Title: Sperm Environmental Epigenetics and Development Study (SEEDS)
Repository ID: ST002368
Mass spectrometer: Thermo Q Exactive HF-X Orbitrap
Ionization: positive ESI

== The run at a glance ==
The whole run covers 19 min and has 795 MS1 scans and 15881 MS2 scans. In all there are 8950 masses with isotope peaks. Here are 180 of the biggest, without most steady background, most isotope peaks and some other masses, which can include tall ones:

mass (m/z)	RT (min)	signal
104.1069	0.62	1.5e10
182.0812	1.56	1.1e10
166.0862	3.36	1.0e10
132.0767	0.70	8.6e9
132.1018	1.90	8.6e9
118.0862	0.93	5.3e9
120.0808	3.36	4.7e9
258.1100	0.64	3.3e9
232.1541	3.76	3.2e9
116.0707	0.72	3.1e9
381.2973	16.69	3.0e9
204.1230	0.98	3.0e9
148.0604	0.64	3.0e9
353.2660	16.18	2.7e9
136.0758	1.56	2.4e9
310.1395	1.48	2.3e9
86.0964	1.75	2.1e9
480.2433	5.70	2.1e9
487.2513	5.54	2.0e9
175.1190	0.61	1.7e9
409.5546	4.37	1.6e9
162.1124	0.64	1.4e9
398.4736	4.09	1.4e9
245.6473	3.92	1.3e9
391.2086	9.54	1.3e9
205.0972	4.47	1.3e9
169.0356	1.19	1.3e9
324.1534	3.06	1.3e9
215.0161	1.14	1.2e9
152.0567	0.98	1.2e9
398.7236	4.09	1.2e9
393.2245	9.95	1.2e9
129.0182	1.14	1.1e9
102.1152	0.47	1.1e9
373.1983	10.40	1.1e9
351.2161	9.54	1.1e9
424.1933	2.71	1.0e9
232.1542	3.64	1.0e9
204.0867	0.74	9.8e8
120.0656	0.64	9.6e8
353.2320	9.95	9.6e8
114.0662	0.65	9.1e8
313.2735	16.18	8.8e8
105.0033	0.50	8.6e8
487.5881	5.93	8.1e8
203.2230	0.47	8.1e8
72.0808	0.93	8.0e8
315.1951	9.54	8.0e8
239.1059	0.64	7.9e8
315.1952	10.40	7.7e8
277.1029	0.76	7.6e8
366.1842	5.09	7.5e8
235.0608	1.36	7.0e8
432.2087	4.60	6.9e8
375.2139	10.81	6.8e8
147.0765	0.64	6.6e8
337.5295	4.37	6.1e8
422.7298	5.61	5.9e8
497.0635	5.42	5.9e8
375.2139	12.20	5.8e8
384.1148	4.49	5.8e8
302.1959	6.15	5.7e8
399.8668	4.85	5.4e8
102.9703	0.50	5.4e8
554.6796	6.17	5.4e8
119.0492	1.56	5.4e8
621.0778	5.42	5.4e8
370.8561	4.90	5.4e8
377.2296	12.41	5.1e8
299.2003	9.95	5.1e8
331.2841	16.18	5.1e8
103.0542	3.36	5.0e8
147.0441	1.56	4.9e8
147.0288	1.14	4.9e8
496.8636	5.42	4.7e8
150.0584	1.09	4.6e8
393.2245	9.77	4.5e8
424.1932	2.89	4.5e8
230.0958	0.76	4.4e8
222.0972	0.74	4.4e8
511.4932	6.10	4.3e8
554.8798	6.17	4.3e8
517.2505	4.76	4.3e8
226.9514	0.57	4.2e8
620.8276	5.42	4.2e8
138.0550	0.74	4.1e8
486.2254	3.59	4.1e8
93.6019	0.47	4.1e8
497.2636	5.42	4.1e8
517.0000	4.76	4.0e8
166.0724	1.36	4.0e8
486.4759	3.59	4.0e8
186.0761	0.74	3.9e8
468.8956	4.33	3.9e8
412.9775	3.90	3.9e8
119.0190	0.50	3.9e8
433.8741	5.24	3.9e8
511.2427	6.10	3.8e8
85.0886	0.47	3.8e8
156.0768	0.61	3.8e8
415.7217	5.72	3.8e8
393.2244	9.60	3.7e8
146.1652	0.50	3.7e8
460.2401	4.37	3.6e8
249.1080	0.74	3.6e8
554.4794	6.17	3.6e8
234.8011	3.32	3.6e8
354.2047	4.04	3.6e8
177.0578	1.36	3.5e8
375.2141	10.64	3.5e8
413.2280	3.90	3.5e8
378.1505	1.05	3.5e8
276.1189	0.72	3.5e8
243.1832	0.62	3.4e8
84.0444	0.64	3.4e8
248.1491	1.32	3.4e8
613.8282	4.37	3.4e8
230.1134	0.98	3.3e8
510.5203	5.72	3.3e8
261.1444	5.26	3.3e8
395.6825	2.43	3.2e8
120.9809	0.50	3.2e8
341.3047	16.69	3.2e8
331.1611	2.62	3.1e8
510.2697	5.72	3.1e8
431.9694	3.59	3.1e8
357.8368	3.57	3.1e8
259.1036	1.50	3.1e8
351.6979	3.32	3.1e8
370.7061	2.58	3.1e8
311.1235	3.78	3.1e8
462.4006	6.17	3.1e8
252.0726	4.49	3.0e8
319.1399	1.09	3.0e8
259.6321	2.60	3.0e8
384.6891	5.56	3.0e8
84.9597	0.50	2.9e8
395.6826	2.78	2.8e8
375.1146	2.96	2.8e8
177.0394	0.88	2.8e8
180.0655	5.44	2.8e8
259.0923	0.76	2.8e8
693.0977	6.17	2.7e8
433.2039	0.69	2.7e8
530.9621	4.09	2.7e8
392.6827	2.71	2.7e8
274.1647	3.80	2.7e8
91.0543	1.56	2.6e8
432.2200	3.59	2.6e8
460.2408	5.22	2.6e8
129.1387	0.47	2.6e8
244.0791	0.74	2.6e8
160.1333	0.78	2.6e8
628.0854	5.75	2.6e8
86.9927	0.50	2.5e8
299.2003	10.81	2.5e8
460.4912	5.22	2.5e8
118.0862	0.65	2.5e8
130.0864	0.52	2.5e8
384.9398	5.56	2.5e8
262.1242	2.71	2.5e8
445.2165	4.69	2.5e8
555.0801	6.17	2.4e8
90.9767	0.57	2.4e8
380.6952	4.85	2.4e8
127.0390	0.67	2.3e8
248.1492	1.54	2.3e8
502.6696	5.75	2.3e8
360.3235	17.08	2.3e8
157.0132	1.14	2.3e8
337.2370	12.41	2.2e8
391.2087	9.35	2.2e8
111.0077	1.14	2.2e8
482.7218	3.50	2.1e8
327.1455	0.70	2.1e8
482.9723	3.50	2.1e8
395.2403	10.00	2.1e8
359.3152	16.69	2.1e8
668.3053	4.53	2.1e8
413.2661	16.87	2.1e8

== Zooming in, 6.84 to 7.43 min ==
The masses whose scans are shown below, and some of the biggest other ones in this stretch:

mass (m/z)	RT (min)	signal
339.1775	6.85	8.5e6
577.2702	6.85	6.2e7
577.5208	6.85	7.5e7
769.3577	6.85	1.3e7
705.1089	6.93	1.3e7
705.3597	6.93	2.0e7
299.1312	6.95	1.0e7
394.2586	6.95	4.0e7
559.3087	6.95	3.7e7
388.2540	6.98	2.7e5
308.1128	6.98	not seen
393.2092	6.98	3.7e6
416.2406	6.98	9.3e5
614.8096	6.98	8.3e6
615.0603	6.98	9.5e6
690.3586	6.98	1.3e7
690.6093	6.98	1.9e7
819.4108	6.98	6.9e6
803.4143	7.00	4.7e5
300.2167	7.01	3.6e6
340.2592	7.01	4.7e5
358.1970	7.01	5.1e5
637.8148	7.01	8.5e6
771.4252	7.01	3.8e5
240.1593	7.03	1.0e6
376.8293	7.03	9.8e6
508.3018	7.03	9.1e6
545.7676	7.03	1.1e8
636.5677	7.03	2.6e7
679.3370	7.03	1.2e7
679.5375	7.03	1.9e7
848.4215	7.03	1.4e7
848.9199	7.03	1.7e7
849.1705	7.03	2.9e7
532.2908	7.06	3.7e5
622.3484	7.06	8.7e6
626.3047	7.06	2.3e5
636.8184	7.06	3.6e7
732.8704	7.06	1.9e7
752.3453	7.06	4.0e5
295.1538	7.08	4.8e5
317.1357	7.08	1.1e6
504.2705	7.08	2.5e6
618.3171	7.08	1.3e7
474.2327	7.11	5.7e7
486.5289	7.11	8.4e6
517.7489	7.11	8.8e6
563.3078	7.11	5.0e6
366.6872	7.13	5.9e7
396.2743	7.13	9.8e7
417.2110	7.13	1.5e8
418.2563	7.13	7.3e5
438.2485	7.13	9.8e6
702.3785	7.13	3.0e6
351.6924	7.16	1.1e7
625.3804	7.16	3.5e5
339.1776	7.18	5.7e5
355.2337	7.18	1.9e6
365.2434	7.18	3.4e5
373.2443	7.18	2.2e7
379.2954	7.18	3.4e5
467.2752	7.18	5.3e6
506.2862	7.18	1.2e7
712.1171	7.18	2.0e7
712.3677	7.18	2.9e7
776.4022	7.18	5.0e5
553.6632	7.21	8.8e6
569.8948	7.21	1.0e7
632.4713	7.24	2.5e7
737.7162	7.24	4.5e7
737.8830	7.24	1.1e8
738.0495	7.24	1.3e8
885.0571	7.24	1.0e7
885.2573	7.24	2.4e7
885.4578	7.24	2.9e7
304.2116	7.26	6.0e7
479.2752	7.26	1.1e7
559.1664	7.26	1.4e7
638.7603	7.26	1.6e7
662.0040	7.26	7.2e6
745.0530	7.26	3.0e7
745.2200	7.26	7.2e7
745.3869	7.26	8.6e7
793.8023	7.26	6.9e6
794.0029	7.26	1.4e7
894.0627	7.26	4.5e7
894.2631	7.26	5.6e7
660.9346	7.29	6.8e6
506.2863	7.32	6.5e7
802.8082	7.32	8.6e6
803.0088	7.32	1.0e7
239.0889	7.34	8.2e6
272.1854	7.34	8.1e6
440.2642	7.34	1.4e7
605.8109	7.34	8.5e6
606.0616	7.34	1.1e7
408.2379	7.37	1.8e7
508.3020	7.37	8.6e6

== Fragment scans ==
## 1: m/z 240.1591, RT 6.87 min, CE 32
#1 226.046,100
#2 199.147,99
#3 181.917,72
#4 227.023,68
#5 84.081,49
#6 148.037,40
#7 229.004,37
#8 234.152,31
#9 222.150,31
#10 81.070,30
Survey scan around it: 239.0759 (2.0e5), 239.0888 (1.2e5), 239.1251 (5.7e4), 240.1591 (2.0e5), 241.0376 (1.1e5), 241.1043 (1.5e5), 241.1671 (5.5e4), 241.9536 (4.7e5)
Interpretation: Best ion formula, uncertain: C13H22NO3+. Some main peaks are unassigned, so the spectrum may be mixed.

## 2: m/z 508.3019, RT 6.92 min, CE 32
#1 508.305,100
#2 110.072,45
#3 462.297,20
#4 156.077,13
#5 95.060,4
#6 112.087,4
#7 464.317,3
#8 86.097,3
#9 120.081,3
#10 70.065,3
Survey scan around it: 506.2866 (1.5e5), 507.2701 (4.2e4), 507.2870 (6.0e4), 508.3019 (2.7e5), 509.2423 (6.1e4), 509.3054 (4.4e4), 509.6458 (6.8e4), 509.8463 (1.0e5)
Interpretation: Precursor loses CH2O2 to 462.297. Best ion formula, uncertain: C26H42N3O7+.

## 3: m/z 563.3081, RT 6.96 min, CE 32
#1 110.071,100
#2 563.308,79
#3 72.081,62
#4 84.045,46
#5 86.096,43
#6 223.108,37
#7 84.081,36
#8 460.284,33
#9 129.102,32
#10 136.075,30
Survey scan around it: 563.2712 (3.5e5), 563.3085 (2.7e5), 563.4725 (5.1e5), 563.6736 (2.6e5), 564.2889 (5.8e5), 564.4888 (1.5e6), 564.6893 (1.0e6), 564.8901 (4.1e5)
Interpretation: Small ions: 110.071 C5H8N3+, 86.096 C5H12N+, 84.081 C5H10N+, 84.045 C4H6NO+, 72.081 C4H10N+. Formula: undetermined. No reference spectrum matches. The spectrum may be mixed.

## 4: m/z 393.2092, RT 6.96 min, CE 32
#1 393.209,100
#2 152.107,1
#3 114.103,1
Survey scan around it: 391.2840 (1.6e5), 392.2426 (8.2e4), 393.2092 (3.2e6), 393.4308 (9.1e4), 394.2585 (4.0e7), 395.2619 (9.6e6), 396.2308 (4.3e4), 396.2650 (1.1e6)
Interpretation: Ion formula C16H34NaO9+; adduct and structure open. This ion alone may not settle the call.

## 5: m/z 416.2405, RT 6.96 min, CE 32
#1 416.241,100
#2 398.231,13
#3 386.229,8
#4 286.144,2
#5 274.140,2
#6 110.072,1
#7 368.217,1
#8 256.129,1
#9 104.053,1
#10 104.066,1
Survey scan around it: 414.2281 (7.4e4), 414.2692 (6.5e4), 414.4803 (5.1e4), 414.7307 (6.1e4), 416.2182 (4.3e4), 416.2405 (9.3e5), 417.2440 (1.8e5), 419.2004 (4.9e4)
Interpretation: Precursor loses H2O to 398.231. Best ion formula, uncertain: C22H35NNaO5+. This ion alone may not settle the call.

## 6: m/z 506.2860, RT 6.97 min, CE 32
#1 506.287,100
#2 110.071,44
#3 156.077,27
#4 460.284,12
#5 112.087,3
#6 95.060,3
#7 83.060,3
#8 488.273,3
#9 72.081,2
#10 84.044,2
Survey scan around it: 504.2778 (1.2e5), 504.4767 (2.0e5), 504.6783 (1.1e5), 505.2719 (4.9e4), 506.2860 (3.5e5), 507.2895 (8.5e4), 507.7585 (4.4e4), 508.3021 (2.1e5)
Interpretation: Assigned product ions: 156.077 C6H10N3O2+, 112.087 C5H10N3+, 110.071 C5H8N3+. Likely formula C26H39N3O7 ([M+H]+, ion C26H40N3O7+).

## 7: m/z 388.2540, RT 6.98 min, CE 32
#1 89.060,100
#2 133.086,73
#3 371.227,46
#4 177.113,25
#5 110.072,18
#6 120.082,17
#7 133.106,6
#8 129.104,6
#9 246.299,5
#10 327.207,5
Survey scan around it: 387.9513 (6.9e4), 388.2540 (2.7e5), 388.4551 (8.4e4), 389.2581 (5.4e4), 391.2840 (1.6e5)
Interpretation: Precursor loses NH3 to 371.227. Fragment formulas: 371.227 C16H35O9+, 177.113 C8H17O4+, 133.086 C6H13O3+, 89.060 C4H9O2+. Likely Octaethylene glycol, OCCOCCOCCOCCOCCOCCOCCOCCO (C16H34O9, [M+NH4]+).
Candidates for C16H34O9 [M+NH4]+, with the chance of each: Octaethylene glycol, OCCOCCOCCOCCOCCOCCOCCOCCO 0.89; none of these 0.11

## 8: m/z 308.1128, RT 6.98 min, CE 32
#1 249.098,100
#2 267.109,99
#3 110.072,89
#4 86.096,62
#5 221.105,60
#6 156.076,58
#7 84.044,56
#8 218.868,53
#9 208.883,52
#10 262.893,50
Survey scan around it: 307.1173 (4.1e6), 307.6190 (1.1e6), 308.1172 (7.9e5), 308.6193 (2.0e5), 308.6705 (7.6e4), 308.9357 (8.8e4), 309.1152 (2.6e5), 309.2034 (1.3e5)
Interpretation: Small ions: 156.076 C6H10N3O2+, 110.072 C5H8N3+, 86.096 C5H12N+, 84.044 C4H6NO+. Formula: undetermined. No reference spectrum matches.

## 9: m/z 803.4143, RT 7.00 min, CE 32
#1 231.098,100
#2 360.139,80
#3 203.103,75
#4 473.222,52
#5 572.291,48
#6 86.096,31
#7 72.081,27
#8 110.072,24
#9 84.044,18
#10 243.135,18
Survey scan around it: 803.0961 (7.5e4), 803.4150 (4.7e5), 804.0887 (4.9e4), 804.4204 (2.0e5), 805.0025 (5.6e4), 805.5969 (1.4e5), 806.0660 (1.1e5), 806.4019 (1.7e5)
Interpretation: Small ions: 110.072 C5H8N3+, 86.096 C5H12N+, 84.044 C4H6NO+, 72.081 C4H10N+. Formula: undetermined. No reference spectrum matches.

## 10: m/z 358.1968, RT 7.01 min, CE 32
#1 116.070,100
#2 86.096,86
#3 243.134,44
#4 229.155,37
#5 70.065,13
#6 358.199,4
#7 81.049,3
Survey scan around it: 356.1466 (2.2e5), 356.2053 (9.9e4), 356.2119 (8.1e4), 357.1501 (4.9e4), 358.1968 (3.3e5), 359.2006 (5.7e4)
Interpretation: Likely formula C16H27N3O6 ([M+H]+, ion C16H28N3O6+).
Candidates for C16H27N3O6 [M+H]+, with the chance of each: CCC(C)C(NC(=O)C(CO)NC(C)=O)C(=O)N1CCCC1C(=O)O (in silico) 0.12; none of these 0.88

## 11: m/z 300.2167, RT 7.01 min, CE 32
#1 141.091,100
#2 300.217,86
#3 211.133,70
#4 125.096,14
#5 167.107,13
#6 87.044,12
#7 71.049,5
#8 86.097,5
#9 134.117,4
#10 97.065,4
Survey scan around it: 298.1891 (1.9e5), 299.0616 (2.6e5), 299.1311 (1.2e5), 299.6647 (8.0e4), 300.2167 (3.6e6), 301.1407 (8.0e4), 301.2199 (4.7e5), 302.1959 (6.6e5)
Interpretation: Ion formula C16H30NO4+; adduct and structure open.

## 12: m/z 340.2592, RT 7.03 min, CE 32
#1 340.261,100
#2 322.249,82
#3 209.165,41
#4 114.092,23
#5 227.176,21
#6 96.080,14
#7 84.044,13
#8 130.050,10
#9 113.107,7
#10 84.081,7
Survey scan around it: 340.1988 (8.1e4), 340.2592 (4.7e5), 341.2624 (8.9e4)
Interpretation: Precursor loses H2O to 322.249. Likely O=C1CCCCCNC(=O)CCCCCNC(=O)CCCCCN1 (C18H33N3O3, [M+H]+).
Candidates for C18H33N3O3 [M+H]+, with the chance of each: O=C1CCCCCNC(=O)CCCCCNC(=O)CCCCCN1 0.73; none of these 0.27

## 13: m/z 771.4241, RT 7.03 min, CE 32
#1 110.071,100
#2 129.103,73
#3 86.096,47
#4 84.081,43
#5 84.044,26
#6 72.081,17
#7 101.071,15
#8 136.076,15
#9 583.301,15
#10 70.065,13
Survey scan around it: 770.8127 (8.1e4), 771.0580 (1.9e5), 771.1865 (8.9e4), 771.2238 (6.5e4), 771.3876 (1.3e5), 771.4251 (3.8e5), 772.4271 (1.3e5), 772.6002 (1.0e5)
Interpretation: Small ions: 129.103 C6H13N2O+, 110.071 C5H8N3+, 86.096 C5H12N+, 84.081 C5H10N+, 84.044 C4H6NO+. Formula: undetermined. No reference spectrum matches. The spectrum may be mixed.

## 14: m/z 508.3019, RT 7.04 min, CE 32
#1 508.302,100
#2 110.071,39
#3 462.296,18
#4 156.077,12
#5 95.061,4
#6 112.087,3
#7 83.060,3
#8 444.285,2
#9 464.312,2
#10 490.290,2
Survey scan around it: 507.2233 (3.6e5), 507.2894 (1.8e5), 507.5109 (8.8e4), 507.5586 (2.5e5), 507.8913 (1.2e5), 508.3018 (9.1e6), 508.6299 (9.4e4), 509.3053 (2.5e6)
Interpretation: Precursor loses CH2O2 to 462.296. Best ion formula, uncertain: C26H42N3O7+.

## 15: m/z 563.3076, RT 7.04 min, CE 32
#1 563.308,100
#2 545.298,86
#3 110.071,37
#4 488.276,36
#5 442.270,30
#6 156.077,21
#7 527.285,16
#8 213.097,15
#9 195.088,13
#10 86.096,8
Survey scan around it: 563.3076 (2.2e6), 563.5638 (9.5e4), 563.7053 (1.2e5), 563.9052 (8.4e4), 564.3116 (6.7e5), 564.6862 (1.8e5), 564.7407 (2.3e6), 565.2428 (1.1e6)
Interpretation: Precursor loses H2O to 545.298, C2H5NO2 to 488.276. Assigned product ions: 545.298 C28H41N4O7+, 488.276 C26H38N3O6+, 442.270 C25H36N3O4+, 110.071 C5H8N3+. Best ion formula, uncertain: C28H43N4O8+.

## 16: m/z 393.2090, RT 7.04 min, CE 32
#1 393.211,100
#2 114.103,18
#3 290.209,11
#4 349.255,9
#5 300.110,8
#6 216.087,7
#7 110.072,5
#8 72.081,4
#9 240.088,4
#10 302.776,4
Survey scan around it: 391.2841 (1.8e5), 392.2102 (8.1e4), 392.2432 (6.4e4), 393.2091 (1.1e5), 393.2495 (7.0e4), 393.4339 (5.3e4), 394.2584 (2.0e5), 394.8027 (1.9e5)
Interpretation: Ion formula C16H34NaO9+; adduct and structure open. This ion alone may not settle the call. The spectrum may be mixed.

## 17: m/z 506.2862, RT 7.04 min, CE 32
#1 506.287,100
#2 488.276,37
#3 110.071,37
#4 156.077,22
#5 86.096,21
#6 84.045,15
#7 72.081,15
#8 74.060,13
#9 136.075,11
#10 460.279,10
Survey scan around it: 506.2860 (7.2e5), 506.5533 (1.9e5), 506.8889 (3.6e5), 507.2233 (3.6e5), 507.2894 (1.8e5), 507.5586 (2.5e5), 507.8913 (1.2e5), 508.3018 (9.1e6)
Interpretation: Precursor loses H2O to 488.276. Assigned ions: 488.276 C26H38N3O6+, 156.077 C6H10N3O2+, 110.071 C5H8N3+, 86.096 C5H12N+, 84.045 C4H6NO+, 72.081 C4H10N+. Best ion formula, uncertain: C26H40N3O7+. The spectrum may be mixed.

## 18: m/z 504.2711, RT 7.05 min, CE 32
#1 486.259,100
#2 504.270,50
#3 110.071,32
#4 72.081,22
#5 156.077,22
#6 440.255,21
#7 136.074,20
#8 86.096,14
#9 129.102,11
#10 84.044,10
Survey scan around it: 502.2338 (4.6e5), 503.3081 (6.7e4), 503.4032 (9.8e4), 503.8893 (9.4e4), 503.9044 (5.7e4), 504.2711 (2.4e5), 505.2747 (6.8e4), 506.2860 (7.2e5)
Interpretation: Precursor loses CH2O2 + H2O to 440.255. Likely formula C26H37N3O7 ([M+H]+, ion C26H38N3O7+).

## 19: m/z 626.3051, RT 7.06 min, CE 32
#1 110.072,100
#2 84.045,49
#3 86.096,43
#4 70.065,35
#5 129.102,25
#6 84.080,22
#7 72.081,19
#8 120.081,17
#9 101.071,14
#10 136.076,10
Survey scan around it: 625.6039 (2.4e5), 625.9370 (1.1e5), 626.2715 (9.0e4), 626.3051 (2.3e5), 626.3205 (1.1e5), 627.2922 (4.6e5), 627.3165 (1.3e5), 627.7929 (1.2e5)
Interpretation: Small ions: 110.072 C5H8N3+, 86.096 C5H12N+, 84.080 C5H10N+, 84.045 C4H6NO+, 70.065 C4H8N+. Formula: undetermined. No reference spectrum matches. The spectrum may be mixed.

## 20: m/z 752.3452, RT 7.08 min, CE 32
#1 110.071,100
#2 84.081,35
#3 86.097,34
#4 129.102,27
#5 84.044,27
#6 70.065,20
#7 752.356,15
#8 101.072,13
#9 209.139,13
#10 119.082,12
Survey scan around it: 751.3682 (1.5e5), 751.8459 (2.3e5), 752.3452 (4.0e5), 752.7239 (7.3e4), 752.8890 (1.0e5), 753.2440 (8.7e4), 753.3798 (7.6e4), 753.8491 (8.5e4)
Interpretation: Small ions: 129.102 C6H13N2O+, 110.071 C5H8N3+, 86.097 C5H12N+, 84.081 C5H10N+, 84.044 C4H6NO+. Formula: undetermined. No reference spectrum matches. The spectrum may be mixed.

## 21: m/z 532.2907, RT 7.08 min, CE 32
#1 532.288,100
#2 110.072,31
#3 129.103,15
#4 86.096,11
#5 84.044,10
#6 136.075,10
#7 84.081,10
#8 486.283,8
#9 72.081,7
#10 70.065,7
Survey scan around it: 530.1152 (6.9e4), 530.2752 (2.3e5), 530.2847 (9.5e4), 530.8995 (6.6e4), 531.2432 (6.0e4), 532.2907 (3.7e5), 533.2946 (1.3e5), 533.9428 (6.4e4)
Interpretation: Small ions: 86.096 C5H12N+, 84.044 C4H6NO+, 72.081 C4H10N+, 70.065 C4H8N+. Formula: undetermined. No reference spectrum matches.

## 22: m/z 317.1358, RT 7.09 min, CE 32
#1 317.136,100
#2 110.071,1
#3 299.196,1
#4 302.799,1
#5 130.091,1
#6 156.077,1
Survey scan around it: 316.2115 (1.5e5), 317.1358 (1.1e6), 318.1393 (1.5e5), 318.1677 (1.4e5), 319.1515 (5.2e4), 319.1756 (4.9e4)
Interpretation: Ion formula C16H22NaO5+; adduct and structure open. This ion alone may not settle the call.

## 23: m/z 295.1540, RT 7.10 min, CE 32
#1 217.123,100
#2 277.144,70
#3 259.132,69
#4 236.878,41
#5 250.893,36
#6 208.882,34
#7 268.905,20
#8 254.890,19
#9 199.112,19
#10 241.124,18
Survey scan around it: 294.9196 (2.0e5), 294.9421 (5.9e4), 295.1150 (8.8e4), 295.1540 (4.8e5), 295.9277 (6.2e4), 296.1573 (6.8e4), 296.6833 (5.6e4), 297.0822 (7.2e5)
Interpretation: Likely formula C16H22O5 ([M+H]+, ion C16H23O5+).

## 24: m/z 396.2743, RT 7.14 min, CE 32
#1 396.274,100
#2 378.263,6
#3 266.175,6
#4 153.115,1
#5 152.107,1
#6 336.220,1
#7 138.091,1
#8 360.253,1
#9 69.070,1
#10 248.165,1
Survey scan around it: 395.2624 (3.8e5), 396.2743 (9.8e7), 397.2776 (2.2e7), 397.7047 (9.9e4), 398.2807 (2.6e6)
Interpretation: Ion formula C22H38NO5+; adduct and structure open.

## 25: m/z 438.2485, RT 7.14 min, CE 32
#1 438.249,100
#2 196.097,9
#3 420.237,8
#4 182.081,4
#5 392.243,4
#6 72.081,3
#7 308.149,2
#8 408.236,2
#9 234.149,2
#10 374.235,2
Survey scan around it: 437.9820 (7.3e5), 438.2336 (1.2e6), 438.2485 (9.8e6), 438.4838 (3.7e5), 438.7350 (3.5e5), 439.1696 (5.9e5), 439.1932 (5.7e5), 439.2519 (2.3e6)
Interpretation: Fragment formulas: 420.237 C23H34NO6+, 196.097 C10H14NO3+, 182.081 C9H12NO3+. Ion formula C23H36NO7+; adduct and structure open.

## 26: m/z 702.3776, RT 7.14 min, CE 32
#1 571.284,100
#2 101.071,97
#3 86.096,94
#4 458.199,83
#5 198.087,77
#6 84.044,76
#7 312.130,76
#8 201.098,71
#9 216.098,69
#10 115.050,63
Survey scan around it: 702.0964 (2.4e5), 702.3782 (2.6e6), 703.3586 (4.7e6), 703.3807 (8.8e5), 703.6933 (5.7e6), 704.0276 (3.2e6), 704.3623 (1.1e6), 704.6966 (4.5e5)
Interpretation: Fragments: 101.071 C4H9N2O+, 86.096 C5H12N+. Ion C35H50F2N7O6+; neutral C35H49F2N7O6, RDBE 14; structure open.

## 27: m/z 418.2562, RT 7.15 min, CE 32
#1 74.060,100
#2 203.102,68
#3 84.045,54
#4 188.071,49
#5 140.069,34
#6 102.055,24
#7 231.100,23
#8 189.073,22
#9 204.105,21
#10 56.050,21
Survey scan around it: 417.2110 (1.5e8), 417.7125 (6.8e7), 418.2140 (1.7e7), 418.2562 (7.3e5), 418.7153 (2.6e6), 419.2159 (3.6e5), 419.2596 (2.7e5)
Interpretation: Ion formula C22H37NNaO5+; adduct and structure open. This ion alone may not settle the call.

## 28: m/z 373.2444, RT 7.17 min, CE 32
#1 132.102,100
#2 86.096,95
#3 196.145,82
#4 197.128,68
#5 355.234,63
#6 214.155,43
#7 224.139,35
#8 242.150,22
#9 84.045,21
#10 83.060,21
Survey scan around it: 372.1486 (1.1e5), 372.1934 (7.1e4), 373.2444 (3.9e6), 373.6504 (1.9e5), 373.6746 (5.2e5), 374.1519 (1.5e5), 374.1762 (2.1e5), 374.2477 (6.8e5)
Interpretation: Fragment formulas: 197.128 C10H17N2O2+, 196.145 C10H18N3O+, 132.102 C6H14NO2+, 86.096 C5H12N+. Ion formula C17H33N4O5+; adduct and structure open.

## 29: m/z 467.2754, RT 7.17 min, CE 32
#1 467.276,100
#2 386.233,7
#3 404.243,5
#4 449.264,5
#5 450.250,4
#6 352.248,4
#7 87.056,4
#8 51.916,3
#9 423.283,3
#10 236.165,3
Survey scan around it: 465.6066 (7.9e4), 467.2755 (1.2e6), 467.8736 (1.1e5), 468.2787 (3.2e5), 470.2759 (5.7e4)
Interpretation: Fragments: 450.250 C24H36NO7+, 449.264 C24H37N2O6+, 404.243 C23H34NO5+, 386.233 C23H32NO4+, 352.248 C20H34NO4+, 87.056 C3H7N2O+. Best ion formula, uncertain: C24H39N2O7+.

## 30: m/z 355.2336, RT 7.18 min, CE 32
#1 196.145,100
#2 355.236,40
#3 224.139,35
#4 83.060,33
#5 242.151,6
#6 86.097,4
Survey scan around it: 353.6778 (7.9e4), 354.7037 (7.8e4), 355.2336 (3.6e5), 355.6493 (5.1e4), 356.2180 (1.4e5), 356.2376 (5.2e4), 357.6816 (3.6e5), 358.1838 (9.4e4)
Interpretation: Appears at about the same time as scan 28, which has this ion among its fragments, so it may be a piece broken off in the ion source. Going by this scan only: Best ion formula, uncertain: C17H31N4O4+.

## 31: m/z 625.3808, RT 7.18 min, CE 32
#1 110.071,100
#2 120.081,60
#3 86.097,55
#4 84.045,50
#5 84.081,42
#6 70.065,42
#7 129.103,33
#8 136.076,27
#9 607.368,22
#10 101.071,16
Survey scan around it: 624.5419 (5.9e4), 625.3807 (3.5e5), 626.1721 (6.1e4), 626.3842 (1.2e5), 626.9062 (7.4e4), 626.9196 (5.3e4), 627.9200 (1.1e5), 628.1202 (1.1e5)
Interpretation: Small ions: 120.081 C8H10N+, 110.071 C5H8N3+, 86.097 C5H12N+, 84.081 C5H10N+, 84.045 C4H6NO+. Formula candidates: C31H53N4O9+ 0.47. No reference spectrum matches.

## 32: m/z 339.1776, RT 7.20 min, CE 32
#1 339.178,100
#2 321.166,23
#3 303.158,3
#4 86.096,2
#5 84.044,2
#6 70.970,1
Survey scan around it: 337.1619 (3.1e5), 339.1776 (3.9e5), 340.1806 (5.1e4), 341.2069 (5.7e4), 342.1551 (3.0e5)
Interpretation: Precursor loses H2O to 321.166. Small ions: 84.044 C4H6NO+. Formula: undetermined. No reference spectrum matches.

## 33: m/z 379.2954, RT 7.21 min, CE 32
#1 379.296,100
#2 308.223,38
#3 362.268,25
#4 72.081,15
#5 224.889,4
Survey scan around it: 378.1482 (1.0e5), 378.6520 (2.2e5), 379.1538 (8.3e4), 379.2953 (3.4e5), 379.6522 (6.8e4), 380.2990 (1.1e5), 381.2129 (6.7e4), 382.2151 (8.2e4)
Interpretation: Ion formula C22H39N2O3+; adduct and structure open.

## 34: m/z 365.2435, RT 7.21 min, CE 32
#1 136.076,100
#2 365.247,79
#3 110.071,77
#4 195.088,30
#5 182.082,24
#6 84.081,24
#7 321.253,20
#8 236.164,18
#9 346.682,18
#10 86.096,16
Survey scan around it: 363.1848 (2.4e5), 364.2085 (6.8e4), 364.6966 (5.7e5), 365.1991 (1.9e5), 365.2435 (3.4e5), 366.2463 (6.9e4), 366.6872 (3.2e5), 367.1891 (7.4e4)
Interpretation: Small ions: 136.076 C8H10NO+, 110.071 C5H8N3+, 86.096 C5H12N+, 84.081 C5H10N+. Formula: undetermined. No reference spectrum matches. The spectrum may be mixed.

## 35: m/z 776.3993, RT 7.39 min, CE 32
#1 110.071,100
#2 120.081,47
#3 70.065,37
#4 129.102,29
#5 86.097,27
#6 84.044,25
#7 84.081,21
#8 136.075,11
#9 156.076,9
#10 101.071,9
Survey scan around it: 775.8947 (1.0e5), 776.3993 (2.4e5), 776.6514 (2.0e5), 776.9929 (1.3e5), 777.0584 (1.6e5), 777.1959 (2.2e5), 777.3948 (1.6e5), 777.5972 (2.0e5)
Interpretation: Small ions: 129.102 C6H13N2O+, 120.081 C8H10N+, 110.071 C5H8N3+, 86.097 C5H12N+, 70.065 C4H8N+. Formula: undetermined. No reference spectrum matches. The spectrum may be mixed.

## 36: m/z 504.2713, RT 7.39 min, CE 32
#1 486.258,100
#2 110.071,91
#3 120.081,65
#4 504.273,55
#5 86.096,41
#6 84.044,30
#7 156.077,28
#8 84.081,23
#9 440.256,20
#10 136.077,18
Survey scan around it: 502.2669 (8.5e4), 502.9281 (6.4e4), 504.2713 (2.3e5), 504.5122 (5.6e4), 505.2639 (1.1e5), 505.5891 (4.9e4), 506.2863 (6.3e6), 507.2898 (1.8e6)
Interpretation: Precursor loses CH2O2 + H2O to 440.256. Likely formula C26H37N3O7 ([M+H]+, ion C26H38N3O7+).

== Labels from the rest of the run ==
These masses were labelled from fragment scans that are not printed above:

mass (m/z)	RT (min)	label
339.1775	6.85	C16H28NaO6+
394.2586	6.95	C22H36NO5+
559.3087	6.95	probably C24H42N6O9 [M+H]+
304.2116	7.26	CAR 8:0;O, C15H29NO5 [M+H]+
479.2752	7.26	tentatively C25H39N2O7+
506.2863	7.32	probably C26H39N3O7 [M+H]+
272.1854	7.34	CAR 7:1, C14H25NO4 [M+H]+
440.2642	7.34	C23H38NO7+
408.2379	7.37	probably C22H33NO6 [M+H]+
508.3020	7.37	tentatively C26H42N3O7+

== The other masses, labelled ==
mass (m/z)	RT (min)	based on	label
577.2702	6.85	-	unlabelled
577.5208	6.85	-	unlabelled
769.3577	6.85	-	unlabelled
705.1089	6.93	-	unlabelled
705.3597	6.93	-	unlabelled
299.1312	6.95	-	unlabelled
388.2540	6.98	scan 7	likely Octaethylene glycol, C16H34O9 [M+NH4]+, usually a lab contaminant
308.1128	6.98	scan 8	unlabelled
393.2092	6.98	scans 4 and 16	probably C16H34NaO9+
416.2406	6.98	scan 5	tentatively C22H35NNaO5+
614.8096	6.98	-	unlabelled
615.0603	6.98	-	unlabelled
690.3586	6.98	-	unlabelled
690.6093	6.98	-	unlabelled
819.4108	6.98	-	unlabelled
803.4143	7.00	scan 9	unlabelled
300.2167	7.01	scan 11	C16H30NO4+
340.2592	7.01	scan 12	likely O=C1CCCCCNC(=O)CCCCCNC(=O)CCCCCN1, C18H33N3O3 [M+H]+, usually a lab contaminant
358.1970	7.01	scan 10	probably C16H27N3O6 [M+H]+
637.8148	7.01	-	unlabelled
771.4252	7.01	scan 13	unlabelled
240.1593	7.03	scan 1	tentatively C13H22NO3+ (the spectrum may be mixed)
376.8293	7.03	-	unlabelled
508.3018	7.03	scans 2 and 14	tentatively C26H42N3O7+
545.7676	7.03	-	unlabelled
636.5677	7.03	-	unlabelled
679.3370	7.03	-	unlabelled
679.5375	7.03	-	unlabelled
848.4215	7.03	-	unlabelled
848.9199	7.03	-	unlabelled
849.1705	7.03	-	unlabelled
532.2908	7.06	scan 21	unlabelled
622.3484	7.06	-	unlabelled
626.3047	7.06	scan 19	unlabelled
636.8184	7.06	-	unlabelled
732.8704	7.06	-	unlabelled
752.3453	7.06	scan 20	unlabelled
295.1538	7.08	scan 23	probably C16H22O5 [M+H]+
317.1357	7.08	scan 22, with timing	probably [M+Na]+ of the molecule that gives 295.1538 (C16H22O5)
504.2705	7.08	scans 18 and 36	probably C26H37N3O7 [M+H]+
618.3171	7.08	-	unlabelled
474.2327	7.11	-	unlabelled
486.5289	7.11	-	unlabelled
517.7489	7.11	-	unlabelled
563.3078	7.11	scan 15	tentatively C28H43N4O8+
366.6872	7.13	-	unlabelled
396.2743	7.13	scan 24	C22H38NO5+
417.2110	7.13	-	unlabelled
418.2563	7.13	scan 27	probably C22H37NNaO5+
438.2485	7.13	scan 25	C23H36NO7+
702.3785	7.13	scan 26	C35H50F2N7O6+
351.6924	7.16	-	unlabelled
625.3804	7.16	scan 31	unlabelled
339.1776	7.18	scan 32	unlabelled
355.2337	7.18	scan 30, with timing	C17H31N4O4+, probably an in-source fragment of the molecule that gives 373.2443 (C17H33N4O5+)
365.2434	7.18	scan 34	unlabelled
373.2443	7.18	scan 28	C17H33N4O5+
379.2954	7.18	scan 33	C22H39N2O3+
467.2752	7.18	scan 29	tentatively C24H39N2O7+
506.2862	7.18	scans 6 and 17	probably C26H39N3O7 [M+H]+
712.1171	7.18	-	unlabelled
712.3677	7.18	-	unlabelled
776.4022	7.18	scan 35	unlabelled
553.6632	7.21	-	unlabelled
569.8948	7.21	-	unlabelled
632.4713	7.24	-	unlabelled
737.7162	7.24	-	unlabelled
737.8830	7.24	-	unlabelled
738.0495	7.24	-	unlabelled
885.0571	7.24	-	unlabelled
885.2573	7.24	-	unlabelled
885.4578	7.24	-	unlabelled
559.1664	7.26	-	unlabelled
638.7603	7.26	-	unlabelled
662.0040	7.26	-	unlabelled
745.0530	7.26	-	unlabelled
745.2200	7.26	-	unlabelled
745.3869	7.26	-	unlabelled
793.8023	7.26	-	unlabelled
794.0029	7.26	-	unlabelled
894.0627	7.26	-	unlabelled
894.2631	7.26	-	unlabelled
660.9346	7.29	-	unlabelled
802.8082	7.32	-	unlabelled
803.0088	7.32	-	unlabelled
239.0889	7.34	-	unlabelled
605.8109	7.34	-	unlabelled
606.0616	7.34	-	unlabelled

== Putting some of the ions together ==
- At 7.08 min, 2 masses probably come from one molecule, C16H22O5: 295.1538 [M+H]+ and 317.1357 [M+Na]+.